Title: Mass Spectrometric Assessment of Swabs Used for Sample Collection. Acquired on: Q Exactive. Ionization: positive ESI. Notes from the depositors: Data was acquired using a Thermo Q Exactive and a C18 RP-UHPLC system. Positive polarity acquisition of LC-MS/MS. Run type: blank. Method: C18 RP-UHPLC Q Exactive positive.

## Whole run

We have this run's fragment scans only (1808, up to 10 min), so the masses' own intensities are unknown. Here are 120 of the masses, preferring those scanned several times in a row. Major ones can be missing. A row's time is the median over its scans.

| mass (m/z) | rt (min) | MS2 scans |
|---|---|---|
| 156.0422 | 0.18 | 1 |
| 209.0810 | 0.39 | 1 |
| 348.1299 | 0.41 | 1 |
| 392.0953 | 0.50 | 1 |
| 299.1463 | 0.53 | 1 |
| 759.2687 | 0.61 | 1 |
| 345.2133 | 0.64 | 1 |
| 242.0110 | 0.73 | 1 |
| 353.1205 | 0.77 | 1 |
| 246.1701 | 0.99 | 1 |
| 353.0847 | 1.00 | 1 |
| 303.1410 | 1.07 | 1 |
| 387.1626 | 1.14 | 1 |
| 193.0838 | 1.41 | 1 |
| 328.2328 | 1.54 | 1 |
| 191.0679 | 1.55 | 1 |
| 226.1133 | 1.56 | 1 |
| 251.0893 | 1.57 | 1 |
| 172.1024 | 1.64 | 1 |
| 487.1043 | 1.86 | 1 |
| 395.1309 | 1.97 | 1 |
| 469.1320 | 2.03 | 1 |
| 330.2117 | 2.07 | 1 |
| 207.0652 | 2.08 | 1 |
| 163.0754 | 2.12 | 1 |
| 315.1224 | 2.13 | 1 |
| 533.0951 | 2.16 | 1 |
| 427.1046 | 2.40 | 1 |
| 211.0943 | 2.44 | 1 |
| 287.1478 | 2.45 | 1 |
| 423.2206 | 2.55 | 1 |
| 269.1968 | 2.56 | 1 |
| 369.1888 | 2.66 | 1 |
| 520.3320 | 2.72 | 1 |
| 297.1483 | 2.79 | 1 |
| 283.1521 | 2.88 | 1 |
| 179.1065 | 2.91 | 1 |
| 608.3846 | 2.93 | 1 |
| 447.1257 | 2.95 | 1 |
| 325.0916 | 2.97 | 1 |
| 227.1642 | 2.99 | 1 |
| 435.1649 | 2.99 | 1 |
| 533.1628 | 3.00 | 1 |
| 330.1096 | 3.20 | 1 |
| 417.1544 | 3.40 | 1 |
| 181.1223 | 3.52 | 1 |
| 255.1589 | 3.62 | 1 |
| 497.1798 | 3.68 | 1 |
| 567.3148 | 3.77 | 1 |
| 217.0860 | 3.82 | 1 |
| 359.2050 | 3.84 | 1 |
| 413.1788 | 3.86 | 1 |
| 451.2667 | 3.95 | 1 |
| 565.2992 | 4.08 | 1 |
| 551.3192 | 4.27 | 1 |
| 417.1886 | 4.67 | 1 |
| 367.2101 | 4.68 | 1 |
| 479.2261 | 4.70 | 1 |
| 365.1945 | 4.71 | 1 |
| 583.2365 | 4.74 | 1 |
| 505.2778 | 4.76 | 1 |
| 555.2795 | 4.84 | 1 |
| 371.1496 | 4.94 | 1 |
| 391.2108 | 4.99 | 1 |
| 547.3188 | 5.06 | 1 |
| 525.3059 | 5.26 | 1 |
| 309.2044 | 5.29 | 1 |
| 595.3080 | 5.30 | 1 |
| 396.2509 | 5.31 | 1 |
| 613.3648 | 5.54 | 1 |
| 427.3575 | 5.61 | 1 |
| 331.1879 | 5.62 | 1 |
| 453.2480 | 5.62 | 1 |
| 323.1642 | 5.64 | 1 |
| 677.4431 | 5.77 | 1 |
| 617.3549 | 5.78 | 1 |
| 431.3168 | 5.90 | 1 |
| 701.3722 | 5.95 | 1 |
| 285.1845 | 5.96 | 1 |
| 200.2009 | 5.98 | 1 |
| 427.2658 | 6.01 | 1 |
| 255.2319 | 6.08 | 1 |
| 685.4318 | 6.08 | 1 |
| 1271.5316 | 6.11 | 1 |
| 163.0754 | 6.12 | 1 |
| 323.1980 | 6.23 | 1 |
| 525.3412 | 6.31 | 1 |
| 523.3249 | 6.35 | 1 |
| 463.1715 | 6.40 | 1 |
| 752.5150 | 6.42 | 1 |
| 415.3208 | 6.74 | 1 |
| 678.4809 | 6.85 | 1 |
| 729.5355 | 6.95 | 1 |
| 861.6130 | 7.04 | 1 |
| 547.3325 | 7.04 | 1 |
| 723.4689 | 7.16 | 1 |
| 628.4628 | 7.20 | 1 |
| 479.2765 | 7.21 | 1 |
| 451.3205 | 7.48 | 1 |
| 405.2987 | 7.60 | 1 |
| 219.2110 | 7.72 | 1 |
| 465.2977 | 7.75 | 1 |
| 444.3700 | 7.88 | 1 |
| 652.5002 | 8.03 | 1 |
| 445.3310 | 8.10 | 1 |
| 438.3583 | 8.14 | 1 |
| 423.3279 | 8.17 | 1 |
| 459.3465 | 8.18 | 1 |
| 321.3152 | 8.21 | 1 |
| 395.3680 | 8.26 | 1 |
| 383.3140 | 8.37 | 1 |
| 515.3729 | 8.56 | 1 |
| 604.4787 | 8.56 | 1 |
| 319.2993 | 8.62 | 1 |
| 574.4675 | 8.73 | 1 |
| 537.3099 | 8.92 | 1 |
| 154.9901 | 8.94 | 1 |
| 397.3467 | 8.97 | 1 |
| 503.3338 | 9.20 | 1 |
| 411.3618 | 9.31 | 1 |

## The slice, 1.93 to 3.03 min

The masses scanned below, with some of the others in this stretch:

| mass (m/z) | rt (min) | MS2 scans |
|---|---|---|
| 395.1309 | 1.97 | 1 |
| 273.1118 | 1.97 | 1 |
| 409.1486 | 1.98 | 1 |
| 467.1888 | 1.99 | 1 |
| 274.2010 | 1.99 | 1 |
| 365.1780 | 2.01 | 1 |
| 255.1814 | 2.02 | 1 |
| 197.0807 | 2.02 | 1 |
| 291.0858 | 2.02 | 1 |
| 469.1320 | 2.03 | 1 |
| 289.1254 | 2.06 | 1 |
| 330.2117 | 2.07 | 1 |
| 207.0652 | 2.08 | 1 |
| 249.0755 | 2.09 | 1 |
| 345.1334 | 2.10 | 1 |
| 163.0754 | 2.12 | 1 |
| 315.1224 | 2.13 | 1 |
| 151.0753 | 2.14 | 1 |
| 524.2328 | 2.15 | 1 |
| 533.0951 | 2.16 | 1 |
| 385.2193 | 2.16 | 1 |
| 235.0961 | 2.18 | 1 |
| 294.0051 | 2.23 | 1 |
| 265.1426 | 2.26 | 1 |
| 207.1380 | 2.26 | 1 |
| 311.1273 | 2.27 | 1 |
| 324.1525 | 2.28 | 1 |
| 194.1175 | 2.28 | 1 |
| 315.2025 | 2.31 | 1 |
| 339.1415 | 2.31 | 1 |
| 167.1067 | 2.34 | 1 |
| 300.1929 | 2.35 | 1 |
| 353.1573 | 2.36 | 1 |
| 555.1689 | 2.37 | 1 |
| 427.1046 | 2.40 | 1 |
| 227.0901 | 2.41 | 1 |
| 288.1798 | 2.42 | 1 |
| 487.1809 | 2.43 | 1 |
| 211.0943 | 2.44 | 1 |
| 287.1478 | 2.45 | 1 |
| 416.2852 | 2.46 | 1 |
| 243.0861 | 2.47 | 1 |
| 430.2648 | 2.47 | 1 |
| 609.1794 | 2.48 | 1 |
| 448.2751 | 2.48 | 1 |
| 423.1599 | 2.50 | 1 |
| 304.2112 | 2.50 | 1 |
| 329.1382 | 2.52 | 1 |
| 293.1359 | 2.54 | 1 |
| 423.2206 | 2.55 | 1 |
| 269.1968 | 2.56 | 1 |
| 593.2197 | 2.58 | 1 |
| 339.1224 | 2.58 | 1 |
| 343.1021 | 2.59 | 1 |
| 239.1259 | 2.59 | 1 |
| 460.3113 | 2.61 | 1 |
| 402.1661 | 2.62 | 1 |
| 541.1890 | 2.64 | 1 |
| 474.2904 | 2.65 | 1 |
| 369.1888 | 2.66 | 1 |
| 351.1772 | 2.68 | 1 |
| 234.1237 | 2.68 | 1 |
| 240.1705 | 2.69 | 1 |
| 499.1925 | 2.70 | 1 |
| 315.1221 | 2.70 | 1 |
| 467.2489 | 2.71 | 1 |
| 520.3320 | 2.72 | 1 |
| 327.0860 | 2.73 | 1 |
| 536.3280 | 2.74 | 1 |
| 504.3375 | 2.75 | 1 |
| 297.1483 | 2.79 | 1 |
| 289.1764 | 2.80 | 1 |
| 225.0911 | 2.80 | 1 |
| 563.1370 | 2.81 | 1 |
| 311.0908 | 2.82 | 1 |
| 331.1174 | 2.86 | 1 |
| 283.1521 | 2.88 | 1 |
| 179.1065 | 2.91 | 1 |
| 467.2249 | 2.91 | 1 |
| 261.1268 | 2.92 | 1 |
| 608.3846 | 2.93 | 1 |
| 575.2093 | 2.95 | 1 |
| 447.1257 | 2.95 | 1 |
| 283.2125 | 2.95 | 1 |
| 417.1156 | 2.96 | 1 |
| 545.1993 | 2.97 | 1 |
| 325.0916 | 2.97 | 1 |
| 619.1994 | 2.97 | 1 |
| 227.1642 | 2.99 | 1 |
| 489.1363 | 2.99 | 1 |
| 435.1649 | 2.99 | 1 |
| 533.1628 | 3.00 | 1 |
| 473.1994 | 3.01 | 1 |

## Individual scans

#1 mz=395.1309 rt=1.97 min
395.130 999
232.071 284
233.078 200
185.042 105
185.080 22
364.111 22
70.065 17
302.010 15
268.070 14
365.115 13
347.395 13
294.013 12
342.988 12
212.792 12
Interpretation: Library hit: Syringin; C17H24O9; [M+Na]+; COc1cc(C=CCO)cc(OC)c1OC1OC(CO)C(O)C(O)C1O. Stereochemistry is not determined. Belongs to Organooxygen compounds.
Fragment ions:
  395.130 C17H24NaO9+ precursor
  233.078 C11H14NaO4+
  232.071 C11H13NaO4+•
  185.042 C6H10NaO5+

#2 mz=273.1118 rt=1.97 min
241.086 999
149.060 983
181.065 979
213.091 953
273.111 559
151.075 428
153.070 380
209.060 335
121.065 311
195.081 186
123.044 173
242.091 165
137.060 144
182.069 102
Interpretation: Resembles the [M+H]+ spectrum of Rhapontigenin (COc1ccc(C=Cc2cc(O)cc(O)c2)cc1O, m/z 259.0965); the precursor differs by +CH2. (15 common, 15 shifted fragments) Formula C16H16O4, [M+H]+. Probably one more CH2 (methylated form or homolog); the site is not known. Treat the relationship as a lead only.
Fragment ions:
  273.111 C16H17O4+ precursor
  241.086 C15H13O3+
  213.091 C14H13O2+
  209.060 C14H9O2+
  195.081 C14H11O+
  181.065 C13H9O+
  153.070 C12H9+
  151.075 C9H11O2+
  149.060 C9H9O2+
  137.060 C8H9O2+
  123.044 C7H7O2+
  121.065 C8H9O+

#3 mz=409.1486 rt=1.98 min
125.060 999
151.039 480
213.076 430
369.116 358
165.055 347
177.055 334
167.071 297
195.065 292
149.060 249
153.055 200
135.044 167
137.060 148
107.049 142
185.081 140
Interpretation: Ion C20H25O9+, likely [M+H]+ of C20H24O9; structure open. Estimated probability 0.85.
Fragment ions:
  213.076 C10H13O5+
  195.065 C10H11O4+
  185.081 C9H13O4+
  177.055 C10H9O3+
  167.071 C9H11O3+
  165.055 C9H9O3+
  153.055 C8H9O3+
  151.039 C8H7O3+
  149.060 C9H9O2+
  137.060 C8H9O2+
  135.044 C8H7O2+
  125.060 C7H9O2+
  107.049 C7H7O+
Chance of each structure for C20H24O9 [M+H]+:
  COc1cc(C(=O)C(CO)Oc2ccc(C(O)C(O)CO)cc2OC)ccc1O (in silico) (0.08)
  COc1cc(C(O)C(CO)Oc2c(OC)cc(C(=O)CO)cc2OC)ccc1O (0.03)
  none of these (0.89)

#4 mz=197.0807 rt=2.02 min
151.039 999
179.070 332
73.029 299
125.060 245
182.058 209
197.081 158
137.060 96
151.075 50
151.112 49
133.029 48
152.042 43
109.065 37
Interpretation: The ion is C10H13O4+. Estimated probability 1.00. Likely class: Organooxygen compounds.
Fragment ions:
  197.081 C10H13O4+ precursor
  182.058 C9H10O4+•
  179.070 C10H11O3+
  151.075 C9H11O2+
  151.039 C8H7O3+
  137.060 C8H9O2+
  133.029 C8H5O2+
  125.060 C7H9O2+
  73.029 C3H5O2+

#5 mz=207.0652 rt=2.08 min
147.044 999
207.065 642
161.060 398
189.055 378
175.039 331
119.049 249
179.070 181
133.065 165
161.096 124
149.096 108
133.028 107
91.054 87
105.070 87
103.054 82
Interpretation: The ion is C11H11O4+. Estimated probability 1.00.
Fragment ions:
  207.065 C11H11O4+ precursor
  189.055 C11H9O3+
  179.070 C10H11O3+
  175.039 C10H7O3+
  161.060 C10H9O2+
  147.044 C9H7O2+
  133.065 C9H9O+
  133.028 C8H5O2+
  119.049 C8H7O+
  105.070 C8H9+
  103.054 C8H7+
  91.054 C7H7+

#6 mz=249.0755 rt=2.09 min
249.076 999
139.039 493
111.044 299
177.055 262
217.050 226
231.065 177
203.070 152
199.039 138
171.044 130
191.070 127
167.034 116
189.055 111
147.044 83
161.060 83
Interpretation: The ion is C13H13O5+. Estimated probability 1.00.
Fragment ions:
  249.076 C13H13O5+ precursor
  231.065 C13H11O4+
  217.050 C12H9O4+
  203.070 C12H11O3+
  199.039 C12H7O3+
  191.070 C11H11O3+
  189.055 C11H9O3+
  177.055 C10H9O3+
  171.044 C11H7O2+
  167.034 C8H7O4+
  161.060 C10H9O2+
  147.044 C9H7O2+
  139.039 C7H7O3+
  111.044 C6H7O2+

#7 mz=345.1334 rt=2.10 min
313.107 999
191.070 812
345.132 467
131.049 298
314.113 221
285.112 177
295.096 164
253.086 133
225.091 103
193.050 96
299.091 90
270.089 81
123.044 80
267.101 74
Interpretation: The ion is C19H21O6+. Estimated probability 0.99.
Fragment ions:
  345.132 C19H21O6+ precursor
  313.107 C18H17O5+
  299.091 C17H15O5+
  295.096 C18H15O4+
  285.112 C17H17O4+
  267.101 C17H15O3+
  253.086 C16H13O3+
  225.091 C15H13O2+
  193.050 C10H9O4+
  191.070 C11H11O3+
  131.049 C9H7O+
  123.044 C7H7O2+

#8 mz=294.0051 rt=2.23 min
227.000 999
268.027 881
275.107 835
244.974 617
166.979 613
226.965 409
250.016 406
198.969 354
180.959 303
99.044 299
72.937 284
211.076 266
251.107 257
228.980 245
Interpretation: Likely iron adduct ion: FeC12H11N2O2Na+. Estimated probability 0.81.

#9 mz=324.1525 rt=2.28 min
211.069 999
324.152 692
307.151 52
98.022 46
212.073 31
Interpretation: Ranked ion formulas (unconfirmed): C13H23N3NaO5+ 0.19.

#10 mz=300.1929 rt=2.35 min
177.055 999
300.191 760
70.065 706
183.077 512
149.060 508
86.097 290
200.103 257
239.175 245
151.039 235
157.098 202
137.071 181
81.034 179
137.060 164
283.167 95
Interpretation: The ion is C14H26N3O4+. Estimated probability 0.96.
Fragment ions:
  300.191 C14H26N3O4+ precursor
  239.175 C13H23N2O2+
  200.103 C8H14N3O3+
  183.077 C8H11N2O3+
  157.098 C7H13N2O2+
  151.039 C8H7O3+
  149.060 C9H9O2+
  137.071 C7H9N2O+
  137.060 C8H9O2+
  86.097 C5H12N+
  81.034 C5H5O+
  70.065 C4H8N+

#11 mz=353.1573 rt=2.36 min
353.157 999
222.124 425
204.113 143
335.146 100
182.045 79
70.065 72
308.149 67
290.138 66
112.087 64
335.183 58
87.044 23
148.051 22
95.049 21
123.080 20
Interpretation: Neutral losses: H2O to 335.146. By mass alone: 112.087 C5H10N3+, 87.044 C4H7O2+, 70.065 C4H8N+. Possible markers: 70.065 (proline immonium). Ranked ion formulas (unconfirmed): C14H21N6O5+ 0.20.

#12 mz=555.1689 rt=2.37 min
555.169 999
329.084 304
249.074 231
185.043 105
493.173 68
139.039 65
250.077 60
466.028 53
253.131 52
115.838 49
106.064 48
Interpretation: Best ion formula, uncertain: C23H32NaO14+. Estimated probability 0.76.
Fragment ions:
  555.169 C23H32NaO14+ precursor
  329.084 C12H18NaO9+
  249.074 C11H14NaO5+
  185.043 C6H10NaO5+
  139.039 C7H7O3+

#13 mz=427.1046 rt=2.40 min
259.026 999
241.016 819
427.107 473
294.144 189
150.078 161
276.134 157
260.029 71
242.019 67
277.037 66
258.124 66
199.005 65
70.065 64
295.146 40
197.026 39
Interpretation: By mass alone: 150.078 C6H8N5+, 70.065 C4H8N+.

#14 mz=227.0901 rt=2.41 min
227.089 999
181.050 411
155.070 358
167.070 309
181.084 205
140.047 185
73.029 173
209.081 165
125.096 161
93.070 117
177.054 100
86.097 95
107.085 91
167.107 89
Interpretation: Neutral losses: H2O to 209.081, CH2O2 to 181.084, C2H6O to 181.050, C2H4O2 to 167.070. By mass alone: 155.070 C8H11O3+, 107.085 C8H11+, 93.070 C7H9+, 73.029 C3H5O2+. Ranked ion formulas (unconfirmed): C10H12N4NaO+ 0.08.

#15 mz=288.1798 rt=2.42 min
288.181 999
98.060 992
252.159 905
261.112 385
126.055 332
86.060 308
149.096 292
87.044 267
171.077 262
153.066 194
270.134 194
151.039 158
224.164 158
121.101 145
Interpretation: Ion C14H26NO5+, likely [M+H]+ of C14H25NO5; structure open. Estimated probability 0.84.
Fragment ions:
  288.181 C14H26NO5+ precursor
  252.159 C14H22NO3+
  224.164 C13H22NO2+
  151.039 C8H7O3+
  149.096 C10H13O+
  126.055 C6H8NO2+
  98.060 C5H8NO+
  87.044 C4H7O2+
  86.060 C4H8NO+

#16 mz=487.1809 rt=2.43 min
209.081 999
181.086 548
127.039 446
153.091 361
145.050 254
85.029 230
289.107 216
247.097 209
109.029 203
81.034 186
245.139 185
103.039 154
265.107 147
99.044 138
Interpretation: The ion is C22H31O12+. A better scan would help confirm this. Estimated probability 0.95.
Fragment ions:
  289.107 C16H17O5+
  265.107 C14H17O5+
  247.097 C14H15O4+
  245.139 C12H21O5+
  209.081 C11H13O4+
  181.086 C10H13O3+
  153.091 C9H13O2+
  145.050 C6H9O4+
  127.039 C6H7O3+
  109.029 C6H5O2+
  103.039 C4H7O3+
  99.044 C5H7O2+
  85.029 C4H5O2+
  81.034 C5H5O+

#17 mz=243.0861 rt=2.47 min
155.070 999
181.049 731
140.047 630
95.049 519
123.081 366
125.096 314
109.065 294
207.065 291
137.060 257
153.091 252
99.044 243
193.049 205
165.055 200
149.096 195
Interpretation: [M+H]+ of C11H14O6; best candidate, uncertain: 2,3-dihydroxy-1-(4-hydroxy-3,5-dimethoxyphenyl)propan-1-one, COc1cc(C(=O)C(O)CO)cc(OC)c1O. Estimated probability 0.58.
Fragment ions:
  207.065 C11H11O4+
  181.049 C9H9O4+
  165.055 C9H9O3+
  155.070 C8H11O3+
  153.091 C9H13O2+
  140.047 C7H8O3+•
  137.060 C8H9O2+
  123.081 C8H11O+
  109.065 C7H9O+
  99.044 C5H7O2+
  95.049 C6H7O+
Chance of each structure for C11H14O6 [M+H]+:
  2,3-dihydroxy-1-(4-hydroxy-3,5-dimethoxyphenyl)propan-1-one, COc1cc(C(=O)C(O)CO)cc(OC)c1O (0.58)
  methyl 2-hydroxy-2-(4-hydroxy-3,5-dimethoxyphenyl)acetate, COC(=O)C(O)c1cc(OC)c(O)c(OC)c1 (0.03)
  none of these (0.39)

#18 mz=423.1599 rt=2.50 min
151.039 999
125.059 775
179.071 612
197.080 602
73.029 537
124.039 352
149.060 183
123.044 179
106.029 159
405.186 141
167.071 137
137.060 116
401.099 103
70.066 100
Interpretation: By mass alone: 137.060 C8H9O2+, 124.039 C6H6NO2+, 123.044 C7H7O2+, 73.029 C3H5O2+, 70.066 C4H8N+. Ranked ion formulas (unconfirmed): C16H27N2O11+ 0.49.

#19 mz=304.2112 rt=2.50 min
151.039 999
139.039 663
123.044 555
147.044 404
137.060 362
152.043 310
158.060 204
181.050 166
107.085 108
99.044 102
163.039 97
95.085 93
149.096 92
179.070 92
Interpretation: By mass alone: 107.085 C8H11+, 99.044 C5H7O2+, 95.085 C7H11+.

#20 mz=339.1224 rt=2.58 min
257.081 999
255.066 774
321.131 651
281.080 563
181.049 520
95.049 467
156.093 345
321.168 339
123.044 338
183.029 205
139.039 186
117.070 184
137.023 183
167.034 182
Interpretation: By mass alone: 139.039 C7H7O3+, 123.044 C7H7O2+, 117.070 C9H9+, 95.049 C6H7O+.

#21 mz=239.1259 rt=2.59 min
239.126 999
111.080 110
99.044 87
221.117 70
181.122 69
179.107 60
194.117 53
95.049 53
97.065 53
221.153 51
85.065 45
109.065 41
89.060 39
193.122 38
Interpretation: Best ion formula, uncertain: C11H20NaO4+. This ion alone may not settle the call. Estimated probability 0.70.
Fragment ions:
  239.126 C11H20NaO4+ precursor
  181.122 C11H17O2+
  179.107 C11H15O2+
  111.080 C7H11O+
  109.065 C7H9O+
  99.044 C5H7O2+
  97.065 C6H9O+
  95.049 C6H7O+
  89.060 C4H9O2+
  85.065 C5H9O+

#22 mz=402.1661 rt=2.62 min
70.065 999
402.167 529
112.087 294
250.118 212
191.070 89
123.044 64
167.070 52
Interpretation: Best ion formula, uncertain: C20H24N3O6+. Estimated probability 0.72.
Fragment ions:
  402.167 C20H24N3O6+ precursor
  250.118 C12H16N3O3+
  191.070 C11H11O3+
  167.070 C9H11O3+
  123.044 C7H7O2+
  112.087 C5H10N3+
  70.065 C4H8N+

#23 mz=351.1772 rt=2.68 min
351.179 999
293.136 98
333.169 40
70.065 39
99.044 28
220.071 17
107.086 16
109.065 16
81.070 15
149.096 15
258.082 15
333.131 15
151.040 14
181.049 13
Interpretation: By mass alone: 149.096 C10H13O+, 109.065 C7H9O+, 107.086 C8H11+, 99.044 C5H7O2+, 81.070 C6H9+, 70.065 C4H8N+. Possible markers: 70.065 (proline immonium).

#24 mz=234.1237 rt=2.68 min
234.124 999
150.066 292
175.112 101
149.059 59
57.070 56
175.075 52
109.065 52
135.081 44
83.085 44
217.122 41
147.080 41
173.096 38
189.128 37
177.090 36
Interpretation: Ranked ion formulas (unconfirmed): C12H16N3O2+ 0.72. Assuming C12H16N3O2+: fragments: 177.090 C11H13O2+, 175.075 C11H11O2+, 150.066 C7H8N3O+, 149.059 C9H9O2+, 147.080 C10H11O+, 135.081 C9H11O+, 109.065 C7H9O+, 83.085 C6H11+, 57.070 C4H9+.

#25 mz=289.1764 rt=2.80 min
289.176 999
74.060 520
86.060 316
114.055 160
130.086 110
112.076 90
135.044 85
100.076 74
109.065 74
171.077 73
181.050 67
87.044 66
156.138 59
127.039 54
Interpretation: Best ion formula, uncertain: C13H25N2O5+. Estimated probability 0.90. Likely class: Carboxylic acids and derivatives. A better scan would help confirm this.
Fragment ions:
  289.176 C13H25N2O5+ precursor
  171.077 C7H11N2O3+
  156.138 C9H18NO+
  135.044 C8H7O2+
  130.086 C6H12NO2+
  127.039 C6H7O3+
  114.055 C5H8NO2+
  112.076 C6H10NO+
  109.065 C7H9O+
  100.076 C5H10NO+
  87.044 C4H7O2+
  86.060 C4H8NO+
  74.060 C3H8NO+

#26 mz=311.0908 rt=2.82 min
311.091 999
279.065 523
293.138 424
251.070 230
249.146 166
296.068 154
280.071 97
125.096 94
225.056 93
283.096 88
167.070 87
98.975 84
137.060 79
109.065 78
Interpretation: Best ion formula, uncertain: C18H15O5+. Estimated probability 0.84.
Fragment ions:
  311.091 C18H15O5+ precursor
  296.068 C17H12O5+•
  283.096 C17H15O4+
  279.065 C17H11O4+
  251.070 C16H11O3+
  137.060 C8H9O2+
  109.065 C7H9O+

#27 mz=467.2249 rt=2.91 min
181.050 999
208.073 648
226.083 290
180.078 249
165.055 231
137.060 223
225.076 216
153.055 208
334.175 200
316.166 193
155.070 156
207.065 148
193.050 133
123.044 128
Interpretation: By mass alone: 155.070 C8H11O3+, 153.055 C8H9O3+, 123.044 C7H7O2+. Ranked ion formulas (unconfirmed): C22H36NaO9+ 0.17.

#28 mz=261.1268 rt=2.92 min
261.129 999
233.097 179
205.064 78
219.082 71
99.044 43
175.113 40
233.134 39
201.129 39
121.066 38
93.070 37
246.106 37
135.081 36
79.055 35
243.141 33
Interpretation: Neutral losses: C2H4 to 233.097, C4H8 to 205.064. By mass alone: 135.081 C9H11O+, 99.044 C5H7O2+, 93.070 C7H9+, 79.055 C6H7+.

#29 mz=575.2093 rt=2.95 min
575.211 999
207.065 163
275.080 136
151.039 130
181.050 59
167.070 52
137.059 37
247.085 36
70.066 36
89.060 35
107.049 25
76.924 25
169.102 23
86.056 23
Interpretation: By mass alone: 169.102 C13H13+, 89.060 C4H9O2+, 70.066 C4H8N+. Possible markers: 89.060 (polyethylene glycol unit), 70.066 (proline immonium).

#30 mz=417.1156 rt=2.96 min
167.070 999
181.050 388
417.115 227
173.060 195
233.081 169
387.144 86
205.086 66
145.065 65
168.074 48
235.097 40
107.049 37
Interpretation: Ion C19H22NaO9+, likely [M+Na]+ of C19H22O9; structure open. Estimated probability 0.82.
Fragment ions:
  417.115 C19H22NaO9+ precursor
  233.081 C13H13O4+
  205.086 C12H13O3+
  181.050 C9H9O4+
  173.060 C11H9O2+
  167.070 C9H11O3+
  145.065 C10H9O+
Chance of each structure for C19H22O9 [M+Na]+:
  COc1cc(C(O)C(CO)Oc2c(OC)cc(C(=O)O)cc2OC)ccc1O (0.34)
  none of these (0.66)

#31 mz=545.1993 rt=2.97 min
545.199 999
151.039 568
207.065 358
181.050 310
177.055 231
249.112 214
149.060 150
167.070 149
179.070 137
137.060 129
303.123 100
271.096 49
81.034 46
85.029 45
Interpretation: Ion C26H34NaO11+, likely [M+Na]+ of C26H34O11; structure open. Estimated probability 0.83.
Fragment ions:
  545.199 C26H34NaO11+ precursor
  303.123 C17H19O5+
  271.096 C16H15O4+
  249.112 C14H17O4+
  207.065 C11H11O4+
  181.050 C9H9O4+
  179.070 C10H11O3+
  177.055 C10H9O3+
  167.070 C9H11O3+
  151.039 C8H7O3+
  149.060 C9H9O2+
  137.060 C8H9O2+
  85.029 C4H5O2+
  81.034 C5H5O+
Chance of each structure for C26H34O11 [M+Na]+:
  Isolariciresinol 9'-O-glucoside, COc1cc(C2c3cc(O)c(OC)cc3CC(CO)C2COC2OC(CO)C(O)C(O)C2O)ccc1O (0.27)
  none of these (0.73)

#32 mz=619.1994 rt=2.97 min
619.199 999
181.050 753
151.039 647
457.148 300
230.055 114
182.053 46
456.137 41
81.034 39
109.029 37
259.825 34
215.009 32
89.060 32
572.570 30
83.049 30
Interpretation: Best ion formula, uncertain: C28H36NaO14+. Estimated probability 0.81.
Fragment ions:
  619.199 C28H36NaO14+ precursor
  457.148 C22H26NaO9+
  230.055 C11H11NaO4+•
  181.050 C9H9O4+
  151.039 C8H7O3+
  109.029 C6H5O2+
  89.060 C4H9O2+
  81.034 C5H5O+
Chance of each structure for C28H36O14 [M+Na]+:
  COc1cc(C(=O)C2COC(c3cc(OC)c(OC4OC(CO)C(O)C(O)C4O)c(OC)c3)C2CO)cc(OC)c1O (0.14)
  none of these (0.86)

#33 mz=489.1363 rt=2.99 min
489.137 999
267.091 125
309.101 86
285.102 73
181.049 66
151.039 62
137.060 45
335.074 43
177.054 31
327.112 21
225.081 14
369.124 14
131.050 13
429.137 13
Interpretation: No confident match or formula.

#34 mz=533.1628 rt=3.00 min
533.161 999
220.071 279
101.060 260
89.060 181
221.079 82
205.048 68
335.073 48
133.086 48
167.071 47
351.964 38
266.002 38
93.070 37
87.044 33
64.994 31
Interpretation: Best ion formula, uncertain: C24H30NaO12+. Estimated probability 0.87.
Fragment ions:
  533.161 C24H30NaO12+ precursor
  335.073 C14H16NaO8+
  221.079 C10H14NaO4+
  220.071 C10H13NaO4+•
  205.048 C9H10NaO4+
  167.071 C9H11O3+
  133.086 C6H13O3+
  101.060 C5H9O2+
  93.070 C7H9+
  89.060 C4H9O2+
  87.044 C4H7O2+

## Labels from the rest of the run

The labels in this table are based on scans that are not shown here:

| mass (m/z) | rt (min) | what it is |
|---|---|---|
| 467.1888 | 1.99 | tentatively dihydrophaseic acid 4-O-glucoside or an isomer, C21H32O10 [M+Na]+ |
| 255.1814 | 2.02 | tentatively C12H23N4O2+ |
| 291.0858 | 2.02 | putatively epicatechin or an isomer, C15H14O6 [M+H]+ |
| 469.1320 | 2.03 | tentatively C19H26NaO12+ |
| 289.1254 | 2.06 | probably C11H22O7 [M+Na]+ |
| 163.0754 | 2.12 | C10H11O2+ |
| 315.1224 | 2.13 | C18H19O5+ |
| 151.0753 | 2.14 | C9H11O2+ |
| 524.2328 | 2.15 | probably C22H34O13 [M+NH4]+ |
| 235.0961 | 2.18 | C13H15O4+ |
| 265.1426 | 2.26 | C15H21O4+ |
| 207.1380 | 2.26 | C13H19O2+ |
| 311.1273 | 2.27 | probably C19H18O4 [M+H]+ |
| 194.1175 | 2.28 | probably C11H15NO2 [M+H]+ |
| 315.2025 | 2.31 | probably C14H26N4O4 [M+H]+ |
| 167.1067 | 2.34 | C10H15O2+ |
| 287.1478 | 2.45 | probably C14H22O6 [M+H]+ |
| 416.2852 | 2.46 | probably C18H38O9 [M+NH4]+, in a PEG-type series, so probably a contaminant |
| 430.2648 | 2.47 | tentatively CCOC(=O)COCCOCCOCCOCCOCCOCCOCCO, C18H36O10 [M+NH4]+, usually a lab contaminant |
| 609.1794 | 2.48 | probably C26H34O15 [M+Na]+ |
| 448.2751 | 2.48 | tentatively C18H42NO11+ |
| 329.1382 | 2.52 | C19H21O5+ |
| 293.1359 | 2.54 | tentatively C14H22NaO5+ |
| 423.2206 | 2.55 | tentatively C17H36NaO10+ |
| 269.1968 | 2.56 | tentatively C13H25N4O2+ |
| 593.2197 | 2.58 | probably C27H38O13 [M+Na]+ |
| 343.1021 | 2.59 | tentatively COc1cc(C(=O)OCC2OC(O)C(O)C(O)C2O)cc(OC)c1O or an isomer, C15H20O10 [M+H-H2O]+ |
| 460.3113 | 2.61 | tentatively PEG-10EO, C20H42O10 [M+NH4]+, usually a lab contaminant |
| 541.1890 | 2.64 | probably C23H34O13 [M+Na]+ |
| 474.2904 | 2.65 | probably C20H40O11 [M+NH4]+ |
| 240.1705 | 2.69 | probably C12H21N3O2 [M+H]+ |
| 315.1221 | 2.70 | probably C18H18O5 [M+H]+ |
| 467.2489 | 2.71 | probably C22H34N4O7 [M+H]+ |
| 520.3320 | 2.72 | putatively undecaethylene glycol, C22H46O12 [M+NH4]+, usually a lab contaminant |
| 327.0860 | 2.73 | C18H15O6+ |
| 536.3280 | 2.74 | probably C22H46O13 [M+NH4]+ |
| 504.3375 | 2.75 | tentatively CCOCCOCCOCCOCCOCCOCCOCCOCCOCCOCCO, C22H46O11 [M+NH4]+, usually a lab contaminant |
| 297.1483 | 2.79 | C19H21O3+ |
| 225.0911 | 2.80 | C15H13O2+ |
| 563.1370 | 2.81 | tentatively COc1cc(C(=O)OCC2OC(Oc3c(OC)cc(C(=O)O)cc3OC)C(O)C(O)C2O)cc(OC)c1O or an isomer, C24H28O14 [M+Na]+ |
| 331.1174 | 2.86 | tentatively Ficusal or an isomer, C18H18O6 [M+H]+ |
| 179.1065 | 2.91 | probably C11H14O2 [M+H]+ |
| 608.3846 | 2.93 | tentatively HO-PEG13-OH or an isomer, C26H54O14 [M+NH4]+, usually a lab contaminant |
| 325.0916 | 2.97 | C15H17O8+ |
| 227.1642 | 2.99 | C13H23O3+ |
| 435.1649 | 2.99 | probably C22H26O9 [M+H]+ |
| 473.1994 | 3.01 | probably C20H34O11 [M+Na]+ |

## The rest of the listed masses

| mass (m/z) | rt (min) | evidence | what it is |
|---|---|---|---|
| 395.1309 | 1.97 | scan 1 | putatively Syringin or an isomer, C17H24O9 [M+Na]+ |
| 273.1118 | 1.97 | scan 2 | probably C16H16O4 [M+H]+ |
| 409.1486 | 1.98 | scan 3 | probably C20H24O9 [M+H]+ |
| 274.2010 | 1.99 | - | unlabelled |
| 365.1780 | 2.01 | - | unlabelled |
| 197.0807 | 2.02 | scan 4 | C10H13O4+ |
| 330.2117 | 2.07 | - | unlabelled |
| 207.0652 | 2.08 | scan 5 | C11H11O4+ |
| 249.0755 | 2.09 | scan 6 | C13H13O5+ |
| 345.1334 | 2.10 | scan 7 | C19H21O6+ |
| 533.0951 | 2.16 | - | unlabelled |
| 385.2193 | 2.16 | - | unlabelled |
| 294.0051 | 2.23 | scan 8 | probably an iron adduct ion |
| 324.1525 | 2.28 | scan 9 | unlabelled |
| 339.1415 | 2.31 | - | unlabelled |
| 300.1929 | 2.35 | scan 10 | C14H26N3O4+ |
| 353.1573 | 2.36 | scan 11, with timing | probably [M+K]+ of the molecule that gives 315.2025 (C14H26N4O4) |
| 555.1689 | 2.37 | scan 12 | tentatively C23H32NaO14+ |
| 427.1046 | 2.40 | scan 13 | unlabelled |
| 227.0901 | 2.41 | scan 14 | unlabelled |
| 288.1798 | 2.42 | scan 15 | probably C14H25NO5 [M+H]+ |
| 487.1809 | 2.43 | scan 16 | probably C22H31O12+ |
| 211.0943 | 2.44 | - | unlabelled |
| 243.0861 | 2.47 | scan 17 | tentatively 2,3-dihydroxy-1-(4-hydroxy-3,5-dimethoxyphenyl)propan-1-one, C11H14O6 [M+H]+ |
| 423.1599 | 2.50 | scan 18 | unlabelled |
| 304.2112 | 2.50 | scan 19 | unlabelled |
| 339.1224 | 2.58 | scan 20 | unlabelled |
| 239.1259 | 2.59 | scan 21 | tentatively C11H20NaO4+ |
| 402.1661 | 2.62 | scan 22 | tentatively C20H24N3O6+ |
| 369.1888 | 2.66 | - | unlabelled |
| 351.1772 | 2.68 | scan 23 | unlabelled |
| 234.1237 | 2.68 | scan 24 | unlabelled |
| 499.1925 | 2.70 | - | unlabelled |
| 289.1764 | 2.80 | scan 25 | tentatively C13H25N2O5+ |
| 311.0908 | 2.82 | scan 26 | tentatively C18H15O5+ |
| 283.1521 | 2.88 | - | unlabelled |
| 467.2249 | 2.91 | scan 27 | unlabelled |
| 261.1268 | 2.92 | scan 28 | unlabelled |
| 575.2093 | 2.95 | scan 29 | unlabelled |
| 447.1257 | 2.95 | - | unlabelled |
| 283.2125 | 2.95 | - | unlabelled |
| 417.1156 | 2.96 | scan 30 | probably C19H22O9 [M+Na]+ |
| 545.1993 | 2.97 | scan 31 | probably C26H34O11 [M+Na]+ |
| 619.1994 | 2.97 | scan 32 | tentatively C28H36NaO14+ |
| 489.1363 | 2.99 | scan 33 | unlabelled |
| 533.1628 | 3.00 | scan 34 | tentatively C24H30NaO12+ |

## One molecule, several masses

- At 2.31 min, 2 masses probably come from one molecule, C14H26N4O4: 315.2025 [M+H]+ and 353.1573 [M+K]+.